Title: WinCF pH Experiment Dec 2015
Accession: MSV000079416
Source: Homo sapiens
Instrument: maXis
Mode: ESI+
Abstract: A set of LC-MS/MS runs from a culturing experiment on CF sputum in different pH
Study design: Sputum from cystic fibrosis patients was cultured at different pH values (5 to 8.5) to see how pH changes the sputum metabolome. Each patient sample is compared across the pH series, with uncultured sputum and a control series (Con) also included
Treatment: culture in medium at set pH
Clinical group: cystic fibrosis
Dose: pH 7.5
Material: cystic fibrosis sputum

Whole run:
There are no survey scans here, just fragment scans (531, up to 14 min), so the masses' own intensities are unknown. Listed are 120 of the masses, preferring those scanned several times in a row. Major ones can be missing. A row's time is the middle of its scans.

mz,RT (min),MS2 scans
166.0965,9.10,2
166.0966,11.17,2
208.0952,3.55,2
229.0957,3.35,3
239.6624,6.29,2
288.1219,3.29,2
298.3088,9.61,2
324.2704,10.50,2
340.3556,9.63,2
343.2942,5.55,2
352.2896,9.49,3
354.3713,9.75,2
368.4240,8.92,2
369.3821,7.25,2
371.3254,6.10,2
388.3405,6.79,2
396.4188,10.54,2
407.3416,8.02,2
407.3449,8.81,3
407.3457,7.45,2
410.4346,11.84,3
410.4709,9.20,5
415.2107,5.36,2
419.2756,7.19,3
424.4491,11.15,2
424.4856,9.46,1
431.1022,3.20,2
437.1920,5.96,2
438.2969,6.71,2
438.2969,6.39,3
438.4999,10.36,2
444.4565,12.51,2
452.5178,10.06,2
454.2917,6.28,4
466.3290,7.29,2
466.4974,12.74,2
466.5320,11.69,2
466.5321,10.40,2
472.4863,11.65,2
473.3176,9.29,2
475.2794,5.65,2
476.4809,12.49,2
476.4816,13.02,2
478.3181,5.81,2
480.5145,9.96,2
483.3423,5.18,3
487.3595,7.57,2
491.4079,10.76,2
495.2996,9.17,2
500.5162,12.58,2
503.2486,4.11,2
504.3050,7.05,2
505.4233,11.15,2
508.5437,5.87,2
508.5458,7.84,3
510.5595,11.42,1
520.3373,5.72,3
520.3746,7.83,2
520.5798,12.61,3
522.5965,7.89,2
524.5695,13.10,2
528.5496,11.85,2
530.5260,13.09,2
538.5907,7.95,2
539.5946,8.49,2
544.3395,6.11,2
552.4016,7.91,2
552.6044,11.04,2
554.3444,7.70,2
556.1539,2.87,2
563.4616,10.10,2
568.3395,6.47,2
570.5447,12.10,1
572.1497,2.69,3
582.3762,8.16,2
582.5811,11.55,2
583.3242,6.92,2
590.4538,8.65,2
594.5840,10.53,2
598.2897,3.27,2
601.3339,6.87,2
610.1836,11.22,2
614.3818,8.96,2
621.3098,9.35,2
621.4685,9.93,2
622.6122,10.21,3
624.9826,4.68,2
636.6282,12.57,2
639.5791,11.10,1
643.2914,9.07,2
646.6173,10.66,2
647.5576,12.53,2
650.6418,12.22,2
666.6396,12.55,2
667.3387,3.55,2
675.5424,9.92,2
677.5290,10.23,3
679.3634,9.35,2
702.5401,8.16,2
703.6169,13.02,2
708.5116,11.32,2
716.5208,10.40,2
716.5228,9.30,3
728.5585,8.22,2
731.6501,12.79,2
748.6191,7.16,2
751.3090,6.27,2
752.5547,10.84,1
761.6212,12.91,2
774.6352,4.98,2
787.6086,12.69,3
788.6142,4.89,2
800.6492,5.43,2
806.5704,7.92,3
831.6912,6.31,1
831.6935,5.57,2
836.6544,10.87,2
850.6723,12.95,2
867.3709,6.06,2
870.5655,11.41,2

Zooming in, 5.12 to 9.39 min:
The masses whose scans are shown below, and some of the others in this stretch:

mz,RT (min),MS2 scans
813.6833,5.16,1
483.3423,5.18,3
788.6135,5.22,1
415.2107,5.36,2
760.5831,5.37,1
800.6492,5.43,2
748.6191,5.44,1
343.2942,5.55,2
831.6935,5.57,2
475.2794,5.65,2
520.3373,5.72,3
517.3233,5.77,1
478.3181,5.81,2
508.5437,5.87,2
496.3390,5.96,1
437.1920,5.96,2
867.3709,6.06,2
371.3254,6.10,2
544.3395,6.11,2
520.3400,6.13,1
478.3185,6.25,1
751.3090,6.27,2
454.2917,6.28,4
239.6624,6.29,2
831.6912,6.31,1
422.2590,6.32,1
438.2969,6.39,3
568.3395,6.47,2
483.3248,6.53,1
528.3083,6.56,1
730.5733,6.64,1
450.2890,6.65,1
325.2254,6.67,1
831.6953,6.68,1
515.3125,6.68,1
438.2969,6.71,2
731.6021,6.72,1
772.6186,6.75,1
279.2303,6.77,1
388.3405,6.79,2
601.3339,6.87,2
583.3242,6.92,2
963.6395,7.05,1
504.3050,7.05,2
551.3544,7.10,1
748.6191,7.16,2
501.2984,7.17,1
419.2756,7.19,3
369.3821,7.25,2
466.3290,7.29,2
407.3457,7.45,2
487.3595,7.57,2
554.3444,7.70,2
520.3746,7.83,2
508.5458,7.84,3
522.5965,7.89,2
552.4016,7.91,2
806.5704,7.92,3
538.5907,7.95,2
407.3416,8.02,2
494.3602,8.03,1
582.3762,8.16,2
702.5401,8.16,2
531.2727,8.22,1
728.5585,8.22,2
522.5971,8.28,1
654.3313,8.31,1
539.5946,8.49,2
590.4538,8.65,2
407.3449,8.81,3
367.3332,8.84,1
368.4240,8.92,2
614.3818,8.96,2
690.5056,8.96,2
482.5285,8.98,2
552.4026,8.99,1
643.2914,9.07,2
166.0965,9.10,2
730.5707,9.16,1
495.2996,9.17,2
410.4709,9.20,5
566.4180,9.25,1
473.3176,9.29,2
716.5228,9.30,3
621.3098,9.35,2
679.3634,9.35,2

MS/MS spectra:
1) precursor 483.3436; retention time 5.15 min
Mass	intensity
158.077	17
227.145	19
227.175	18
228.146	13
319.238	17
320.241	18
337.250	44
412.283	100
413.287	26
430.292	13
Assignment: Tentatively glycocholic acid, CC(CCC(=O)NCC(=O)O)C1CCC2C3C(O)CC4CC(O)CCC4(C)C3CC(O)C12C or a related isomer (C26H43NO6, [M+NH4]+). This scan alone may not settle the call.
Peak formulas, by exact mass: 227.175 C12H23N2O2+; 319.238 C19H31N2O2+; 320.241 C16H34NO5+; 337.250 C24H33O+; 412.283 C26H38NO3+; 430.292 C26H40NO4+ (2 H2O + NH3 lost)
Ranked candidates for C26H43NO6 [M+NH4]+: glycocholic acid, CC(CCC(=O)NCC(=O)O)C1CCC2C3C(O)CC4CC(O)CCC4(C)C3CC(O)C12C: 24%; CC(CCC(=O)NCC(=O)O)C1CCC2C3(O)CCC4CC(O)CCC4(C)C3CC(O)C12C: 7%; none of these: 69%

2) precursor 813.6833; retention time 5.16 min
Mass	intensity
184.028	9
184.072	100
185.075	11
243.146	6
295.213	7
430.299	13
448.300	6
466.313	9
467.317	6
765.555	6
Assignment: Level 3: SM 42:2;O2 | C47H93N2O6P | [M+H]+.
Peak formulas, by exact mass: 243.146 C8H24N2O4P+; 295.213 C13H32N2O3P+

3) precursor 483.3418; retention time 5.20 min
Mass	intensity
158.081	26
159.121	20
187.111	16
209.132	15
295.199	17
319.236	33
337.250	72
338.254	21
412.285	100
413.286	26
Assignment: glycocholic acid, CC(CCC(=O)NCC(=O)O)C1CCC2C3C(O)CC4CC(O)CCC4(C)C3CC(O)C12C or a close isomer (C26H43NO6, [M+NH4]+). Likely class: Steroids and steroid derivatives.
Peak formulas, by exact mass: 158.081 C7H12NO3+; 187.111 C13H15O+; 209.132 C16H17+; 295.199 C16H27N2O3+; 319.236 C19H31N2O2+; 412.285 C26H38NO3+
Ranked candidates for C26H43NO6 [M+NH4]+: glycocholic acid, CC(CCC(=O)NCC(=O)O)C1CCC2C3C(O)CC4CC(O)CCC4(C)C3CC(O)C12C: 44%; CC(CCC(=O)NCC(=O)O)C1CCC2C3CC(O)C4CC(O)CCC4(C)C3CC(O)C12C: 11%; CC(CCC(=O)NCC(=O)O)C1CCC2C3(O)CCC4CC(O)CCC4(C)C3CC(O)C12C: 10%; glycohyocholic acid, CC(CCC(=O)NCC(=O)O)C1CCC2C3C(O)C(O)C4CC(O)CCC4(C)C3CCC12C: 7%; none of these: 28%

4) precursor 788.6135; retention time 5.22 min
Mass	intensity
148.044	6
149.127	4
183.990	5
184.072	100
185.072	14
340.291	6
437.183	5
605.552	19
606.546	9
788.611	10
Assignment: phosphatidylcholine; PC 36:1; C44H86NO8P; [M+H]+.
Peak formulas, by exact mass: 606.546 C38H72NO4+; 788.611 C44H87NO8P+ (precursor)

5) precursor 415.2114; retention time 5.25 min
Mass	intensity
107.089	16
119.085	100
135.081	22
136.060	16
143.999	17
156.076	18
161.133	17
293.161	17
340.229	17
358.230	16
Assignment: Tentative composition C24H31O6+. This scan alone may not settle the call. Some main peaks are unassigned, so the spectrum may be mixed.

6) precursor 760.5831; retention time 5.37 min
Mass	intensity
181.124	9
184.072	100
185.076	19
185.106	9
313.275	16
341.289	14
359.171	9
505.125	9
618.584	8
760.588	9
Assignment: phosphatidylcholine; PC 34:1; C42H82NO8P; [M+H]+. Only the total of carbons and double bonds is known.
Peak formulas, by exact mass: 313.275 C22H35N+•; 760.588 C42H83NO8P+ (precursor)

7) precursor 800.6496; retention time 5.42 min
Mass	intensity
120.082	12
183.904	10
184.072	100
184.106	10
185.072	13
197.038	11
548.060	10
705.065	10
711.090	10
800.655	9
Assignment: Level 3: PC O-38:2 | C46H90NO7P | [M+H]+. Sum composition; the individual chains are not resolved.

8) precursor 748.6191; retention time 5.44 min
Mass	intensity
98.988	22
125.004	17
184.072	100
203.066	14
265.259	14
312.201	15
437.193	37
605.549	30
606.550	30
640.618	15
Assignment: Level 3: PC O-34:0 | C42H86NO7P | [M+H]+.
Peak formulas, by exact mass: 203.066 C5H16O6P+; 605.549 C39H73O4+

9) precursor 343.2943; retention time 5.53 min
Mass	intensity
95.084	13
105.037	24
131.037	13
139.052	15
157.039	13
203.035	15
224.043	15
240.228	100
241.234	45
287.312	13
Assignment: Tentative composition C19H39N2O3+. Some main peaks are unassigned, so the spectrum may be mixed.

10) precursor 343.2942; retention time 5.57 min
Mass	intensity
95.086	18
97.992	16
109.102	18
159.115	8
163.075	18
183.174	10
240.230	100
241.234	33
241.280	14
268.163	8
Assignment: The ion is C19H39N2O3+. Likely class: Carboxylic acids and derivatives.
Peak formulas, by exact mass: 95.086 C7H11+; 159.115 C12H15+; 163.075 C10H11O2+; 183.174 C12H23O+; 240.230 C15H30NO+

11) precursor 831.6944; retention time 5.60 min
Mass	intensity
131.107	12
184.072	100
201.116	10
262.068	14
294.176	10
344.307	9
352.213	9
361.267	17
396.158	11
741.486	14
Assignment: A weak lead: SM 42:1;O3, C47H95N2O7P, [M+H]+. This scan alone may not settle the call.
Peak formulas, by exact mass: 131.107 C7H15O2+

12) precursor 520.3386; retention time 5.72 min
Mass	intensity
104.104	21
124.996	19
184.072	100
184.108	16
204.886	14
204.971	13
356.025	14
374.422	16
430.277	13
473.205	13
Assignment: Likely formula C26H50NO7P ([M+H]+, ion C26H51NO7P+).

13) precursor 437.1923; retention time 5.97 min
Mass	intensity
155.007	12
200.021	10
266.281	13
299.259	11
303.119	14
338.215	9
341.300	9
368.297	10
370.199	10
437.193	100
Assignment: Tentative composition C24H30NaO6+. Another ion of the same compound would help confirm this.

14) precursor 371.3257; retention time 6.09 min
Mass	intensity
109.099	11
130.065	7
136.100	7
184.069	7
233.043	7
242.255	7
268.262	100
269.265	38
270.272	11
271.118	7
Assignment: Tentative composition C21H43N2O3+.
Peak formulas, by exact mass: 130.065 C9H8N+; 268.262 C17H34NO+

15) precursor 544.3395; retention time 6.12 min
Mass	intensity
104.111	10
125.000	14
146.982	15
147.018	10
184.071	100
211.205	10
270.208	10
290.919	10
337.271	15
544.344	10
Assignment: Likely formula C28H50NO7P ([M+H]+, ion C28H51NO7P+). This scan alone may not settle the call.
Peak formulas, by exact mass: 125.000 C2H6O4P+; 211.205 C14H27O+; 337.271 C21H37O3+

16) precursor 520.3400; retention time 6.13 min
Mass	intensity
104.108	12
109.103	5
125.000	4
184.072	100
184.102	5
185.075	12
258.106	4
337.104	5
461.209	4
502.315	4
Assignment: Tentative composition C26H51NO7P+. Likely class: Glycerophospholipids.
Peak formulas, by exact mass: 104.108 C5H14NO+

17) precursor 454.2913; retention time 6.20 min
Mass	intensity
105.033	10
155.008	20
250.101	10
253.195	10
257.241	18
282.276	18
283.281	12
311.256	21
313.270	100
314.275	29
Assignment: [M+H]+ of LPE 16:0, C21H44NO7P (rule-based lipid annotation). The spectrum gives chain length, not branching or attachment site.
Peak formulas, by exact mass: 105.033 C7H5O+; 311.256 C19H35O3+; 313.270 C19H37O3+

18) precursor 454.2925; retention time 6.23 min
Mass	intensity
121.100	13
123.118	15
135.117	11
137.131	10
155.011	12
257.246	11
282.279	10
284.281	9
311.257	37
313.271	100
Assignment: Tentative composition C21H45NO7P+. This scan alone may not settle the call.
Peak formulas, by exact mass: 121.100 C9H13+; 135.117 C10H15+; 137.131 C10H17+; 257.246 C16H33O2+; 282.279 C18H36NO+; 311.257 C19H35O3+; 313.271 C19H37O3+

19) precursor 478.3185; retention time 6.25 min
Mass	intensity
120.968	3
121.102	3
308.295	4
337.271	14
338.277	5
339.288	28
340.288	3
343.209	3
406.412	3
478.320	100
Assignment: Formula: undetermined. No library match.

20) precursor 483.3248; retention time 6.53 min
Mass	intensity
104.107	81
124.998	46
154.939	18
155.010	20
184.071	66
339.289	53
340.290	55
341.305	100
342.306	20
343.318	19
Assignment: By mass alone: 104.107 C5H14NO+. Formula: undetermined. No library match.

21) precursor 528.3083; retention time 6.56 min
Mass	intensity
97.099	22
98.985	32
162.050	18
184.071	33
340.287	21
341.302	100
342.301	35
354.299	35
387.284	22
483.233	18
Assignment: Precursor ion composition C27H47NO7P+; no structure assigned.
Peak formulas, by exact mass: 341.302 C21H41O3+; 342.301 C20H40NO3+; 354.299 C21H40NO3+

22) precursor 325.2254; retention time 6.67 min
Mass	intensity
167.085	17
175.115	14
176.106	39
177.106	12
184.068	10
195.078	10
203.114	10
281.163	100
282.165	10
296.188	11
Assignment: Tentative composition C21H29N2O+. Likely class: Benzene and substituted derivatives.
Peak formulas, by exact mass: 167.085 C13H11+; 176.106 C11H14NO+; 281.163 C18H21N2O+ (C3H8 lost); 296.188 C19H24N2O+•

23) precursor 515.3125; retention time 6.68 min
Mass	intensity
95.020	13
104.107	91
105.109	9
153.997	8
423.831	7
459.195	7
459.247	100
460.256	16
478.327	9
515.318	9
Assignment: By mass alone: 104.107 C5H14NO+. Formula: undetermined. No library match.

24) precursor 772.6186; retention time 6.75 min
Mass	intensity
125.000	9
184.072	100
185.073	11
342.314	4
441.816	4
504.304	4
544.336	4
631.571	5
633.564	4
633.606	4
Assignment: Level 3: PC O-36:2 | C44H86NO7P | [M+H]+. Sum composition; the individual chains are not resolved.
Peak formulas, by exact mass: 125.000 C2H6O4P+; 342.314 C24H40N+

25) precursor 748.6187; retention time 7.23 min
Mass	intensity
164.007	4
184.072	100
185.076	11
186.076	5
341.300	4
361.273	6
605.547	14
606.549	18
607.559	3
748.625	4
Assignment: [M+H]+ of PC O-34:0, C42H86NO7P (rule-based lipid annotation).
Peak formulas, by exact mass: 361.273 C23H37O3+; 605.547 C39H73O4+; 748.625 C42H87NO7P+ (precursor)

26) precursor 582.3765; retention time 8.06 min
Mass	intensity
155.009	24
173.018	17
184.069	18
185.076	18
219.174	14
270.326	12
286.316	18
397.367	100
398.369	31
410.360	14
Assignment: A weak lead: PS O-22:0, C28H56NO9P, [M+H]+. This scan alone may not settle the call.
Peak formulas, by exact mass: 155.009 C3H8O5P+; 219.174 C15H23O+; 397.367 C25H49O3+; 410.360 C25H48NO3+

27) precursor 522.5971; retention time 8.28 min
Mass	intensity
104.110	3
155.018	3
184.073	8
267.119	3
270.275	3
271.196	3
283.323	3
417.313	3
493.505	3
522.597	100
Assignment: Formula: undetermined. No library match.

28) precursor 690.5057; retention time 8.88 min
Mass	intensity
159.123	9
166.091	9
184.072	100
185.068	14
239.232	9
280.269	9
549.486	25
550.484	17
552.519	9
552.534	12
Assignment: Tentative composition C37H73NO8P+. Likely class: Glycerophospholipids.
Peak formulas, by exact mass: 185.068 C8H11NO4+•; 549.486 C35H65O4+; 552.534 C35H70NO3+

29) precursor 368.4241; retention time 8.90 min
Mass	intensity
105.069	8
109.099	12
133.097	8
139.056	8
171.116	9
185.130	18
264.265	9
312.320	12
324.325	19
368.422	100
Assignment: By mass alone: 105.069 C8H9+. Formula: undetermined. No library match.

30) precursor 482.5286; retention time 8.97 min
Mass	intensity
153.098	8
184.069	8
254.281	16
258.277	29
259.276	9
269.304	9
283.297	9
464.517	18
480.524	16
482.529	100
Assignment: Neutral losses: H2O to 464.517. Formula: undetermined. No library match.

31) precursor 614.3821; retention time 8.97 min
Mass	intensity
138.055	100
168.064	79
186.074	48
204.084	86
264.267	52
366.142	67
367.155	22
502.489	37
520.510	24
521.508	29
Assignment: Formula: undetermined. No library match.

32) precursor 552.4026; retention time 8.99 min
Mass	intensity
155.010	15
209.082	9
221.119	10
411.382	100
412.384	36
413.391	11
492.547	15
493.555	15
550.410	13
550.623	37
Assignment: Tentative composition C28H59NO7P+. This scan alone may not settle the call.

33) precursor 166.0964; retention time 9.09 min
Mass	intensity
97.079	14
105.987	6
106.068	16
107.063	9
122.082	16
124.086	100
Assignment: Likely formula C8H11N3O ([M+H]+, ion C8H12N3O+).
Peak formulas, by exact mass: 124.086 C6H10N3+ (C2H2O lost)
Ranked candidates for C8H11N3O [M+H]+: CC(=O)Nc1nc(N)ccc1C (in silico): 7%; CC(=O)Nc1cc(C)cc(N)n1 (in silico): 5%; CC(=O)Nc1ccc(C)c(N)n1 (in silico): 4%; none of these: 84%

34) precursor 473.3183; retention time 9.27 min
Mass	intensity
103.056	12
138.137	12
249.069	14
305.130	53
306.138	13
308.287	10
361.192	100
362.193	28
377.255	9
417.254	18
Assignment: Tentative composition C29H46O3P+. This scan alone may not settle the call.
Peak formulas, by exact mass: 305.130 C17H22O3P+; 306.138 C17H23O3P+•; 361.192 C21H30O3P+; 417.254 C25H38O3P+ (C4H8 lost)
Ranked candidates for C29H45O3P [M+H]+: CC(C)(C)c1ccc(OP(C)(=O)Oc2ccc(C(C)(C)C)cc2C(C)(C)C)c(C(C)(C)C)c1: 16%; bis(2,4-ditert-butylphenyl) methyl phosphite, COP(Oc1ccc(C(C)(C)C)cc1C(C)(C)C)Oc1ccc(C(C)(C)C)cc1C(C)(C)C: 9%; Cc1cc(C(C)(C)C)c(OP(O)Oc2ccc(C(C)(C)C)cc2C(C)(C)C)c(C(C)(C)C)c1: 7%; none of these: 68%

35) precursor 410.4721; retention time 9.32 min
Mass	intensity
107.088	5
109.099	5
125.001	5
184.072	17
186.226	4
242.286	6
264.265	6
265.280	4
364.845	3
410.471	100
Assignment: Formula: undetermined. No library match.

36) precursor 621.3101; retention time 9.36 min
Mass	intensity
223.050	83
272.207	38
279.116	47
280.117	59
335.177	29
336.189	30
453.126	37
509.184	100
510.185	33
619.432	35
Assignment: Tentative composition C33H51O7P2+. This scan alone may not settle the call.

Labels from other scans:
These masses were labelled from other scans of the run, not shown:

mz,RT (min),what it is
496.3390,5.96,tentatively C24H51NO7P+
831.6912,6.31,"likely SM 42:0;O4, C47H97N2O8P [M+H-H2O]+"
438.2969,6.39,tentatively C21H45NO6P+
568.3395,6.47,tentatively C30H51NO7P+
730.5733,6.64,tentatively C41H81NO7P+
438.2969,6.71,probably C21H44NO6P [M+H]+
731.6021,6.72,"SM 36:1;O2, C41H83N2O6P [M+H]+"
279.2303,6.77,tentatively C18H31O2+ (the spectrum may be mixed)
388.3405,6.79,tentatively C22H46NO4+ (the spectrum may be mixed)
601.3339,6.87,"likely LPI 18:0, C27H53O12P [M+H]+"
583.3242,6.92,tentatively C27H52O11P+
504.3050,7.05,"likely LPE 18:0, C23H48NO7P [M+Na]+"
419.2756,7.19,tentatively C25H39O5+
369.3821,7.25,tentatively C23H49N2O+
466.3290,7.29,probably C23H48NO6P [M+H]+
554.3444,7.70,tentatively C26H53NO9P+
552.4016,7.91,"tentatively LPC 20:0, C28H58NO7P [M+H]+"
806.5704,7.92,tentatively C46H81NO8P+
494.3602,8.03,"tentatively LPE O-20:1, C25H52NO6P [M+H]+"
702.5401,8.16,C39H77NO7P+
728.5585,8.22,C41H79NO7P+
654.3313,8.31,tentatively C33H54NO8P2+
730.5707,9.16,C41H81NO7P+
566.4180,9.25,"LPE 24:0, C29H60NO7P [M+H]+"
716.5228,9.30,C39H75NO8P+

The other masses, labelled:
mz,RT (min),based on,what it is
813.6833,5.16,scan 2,"SM 42:2;O2, C47H93N2O6P [M+H]+"
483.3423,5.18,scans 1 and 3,"glycocholic acid or an isomer, C26H43NO6 [M+NH4]+"
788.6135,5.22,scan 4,"PC 36:1, C44H86NO8P [M+H]+"
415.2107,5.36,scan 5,tentatively C24H31O6+ (the spectrum may be mixed)
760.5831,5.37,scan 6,"PC 34:1, C42H82NO8P [M+H]+"
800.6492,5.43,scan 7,"PC O-38:2, C46H90NO7P [M+H]+"
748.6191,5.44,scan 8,"PC O-34:0, C42H86NO7P [M+H]+"
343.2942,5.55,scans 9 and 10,tentatively C19H39N2O3+ (the spectrum may be mixed)
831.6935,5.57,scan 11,"tentatively SM 42:1;O3, C47H95N2O7P [M+H]+"
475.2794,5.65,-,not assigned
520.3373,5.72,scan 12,probably C26H50NO7P [M+H]+
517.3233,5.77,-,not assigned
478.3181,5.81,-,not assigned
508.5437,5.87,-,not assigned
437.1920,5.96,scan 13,tentatively C24H30NaO6+
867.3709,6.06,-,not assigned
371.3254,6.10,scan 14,tentatively C21H43N2O3+
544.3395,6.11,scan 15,probably C28H50NO7P [M+H]+
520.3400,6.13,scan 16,tentatively C26H51NO7P+
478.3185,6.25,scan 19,not assigned
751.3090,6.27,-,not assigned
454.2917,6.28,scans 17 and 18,"LPE 16:0, C21H44NO7P [M+H]+"
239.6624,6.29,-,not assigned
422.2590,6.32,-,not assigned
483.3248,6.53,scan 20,not assigned
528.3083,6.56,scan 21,C27H47NO7P+
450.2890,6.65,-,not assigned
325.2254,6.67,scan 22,tentatively C21H29N2O+
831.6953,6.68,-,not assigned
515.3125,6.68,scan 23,not assigned
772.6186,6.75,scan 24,"PC O-36:2, C44H86NO7P [M+H]+"
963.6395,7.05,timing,probably [2M+H]+ of the molecule that gives 504.3050 (likely LPE 18:0)
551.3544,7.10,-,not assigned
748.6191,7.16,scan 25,"PC O-34:0, C42H86NO7P [M+H]+"
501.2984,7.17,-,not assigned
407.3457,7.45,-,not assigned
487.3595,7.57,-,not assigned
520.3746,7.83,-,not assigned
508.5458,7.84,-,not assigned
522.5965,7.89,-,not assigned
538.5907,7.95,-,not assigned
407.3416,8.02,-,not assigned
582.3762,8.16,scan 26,"tentatively PS O-22:0, C28H56NO9P [M+H]+"
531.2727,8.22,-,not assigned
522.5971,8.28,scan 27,not assigned
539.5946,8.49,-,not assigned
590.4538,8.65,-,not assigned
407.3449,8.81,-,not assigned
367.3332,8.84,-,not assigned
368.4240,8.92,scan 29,not assigned
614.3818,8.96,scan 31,not assigned
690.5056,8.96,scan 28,tentatively C37H73NO8P+
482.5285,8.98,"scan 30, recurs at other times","not assigned (perhaps background, or a peak's tail)"
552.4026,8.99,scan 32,tentatively C28H59NO7P+
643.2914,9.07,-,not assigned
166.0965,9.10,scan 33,probably C8H11N3O [M+H]+
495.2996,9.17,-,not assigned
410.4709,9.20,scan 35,not assigned
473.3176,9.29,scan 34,tentatively C29H46O3P+
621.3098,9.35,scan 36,tentatively C33H51O7P2+
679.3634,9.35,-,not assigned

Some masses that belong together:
- At 7.05 min, 2 masses probably come from one molecule, likely LPE 18:0 (C23H48NO7P): 504.3050 [M+Na]+ and 963.6395 [2M+H]+.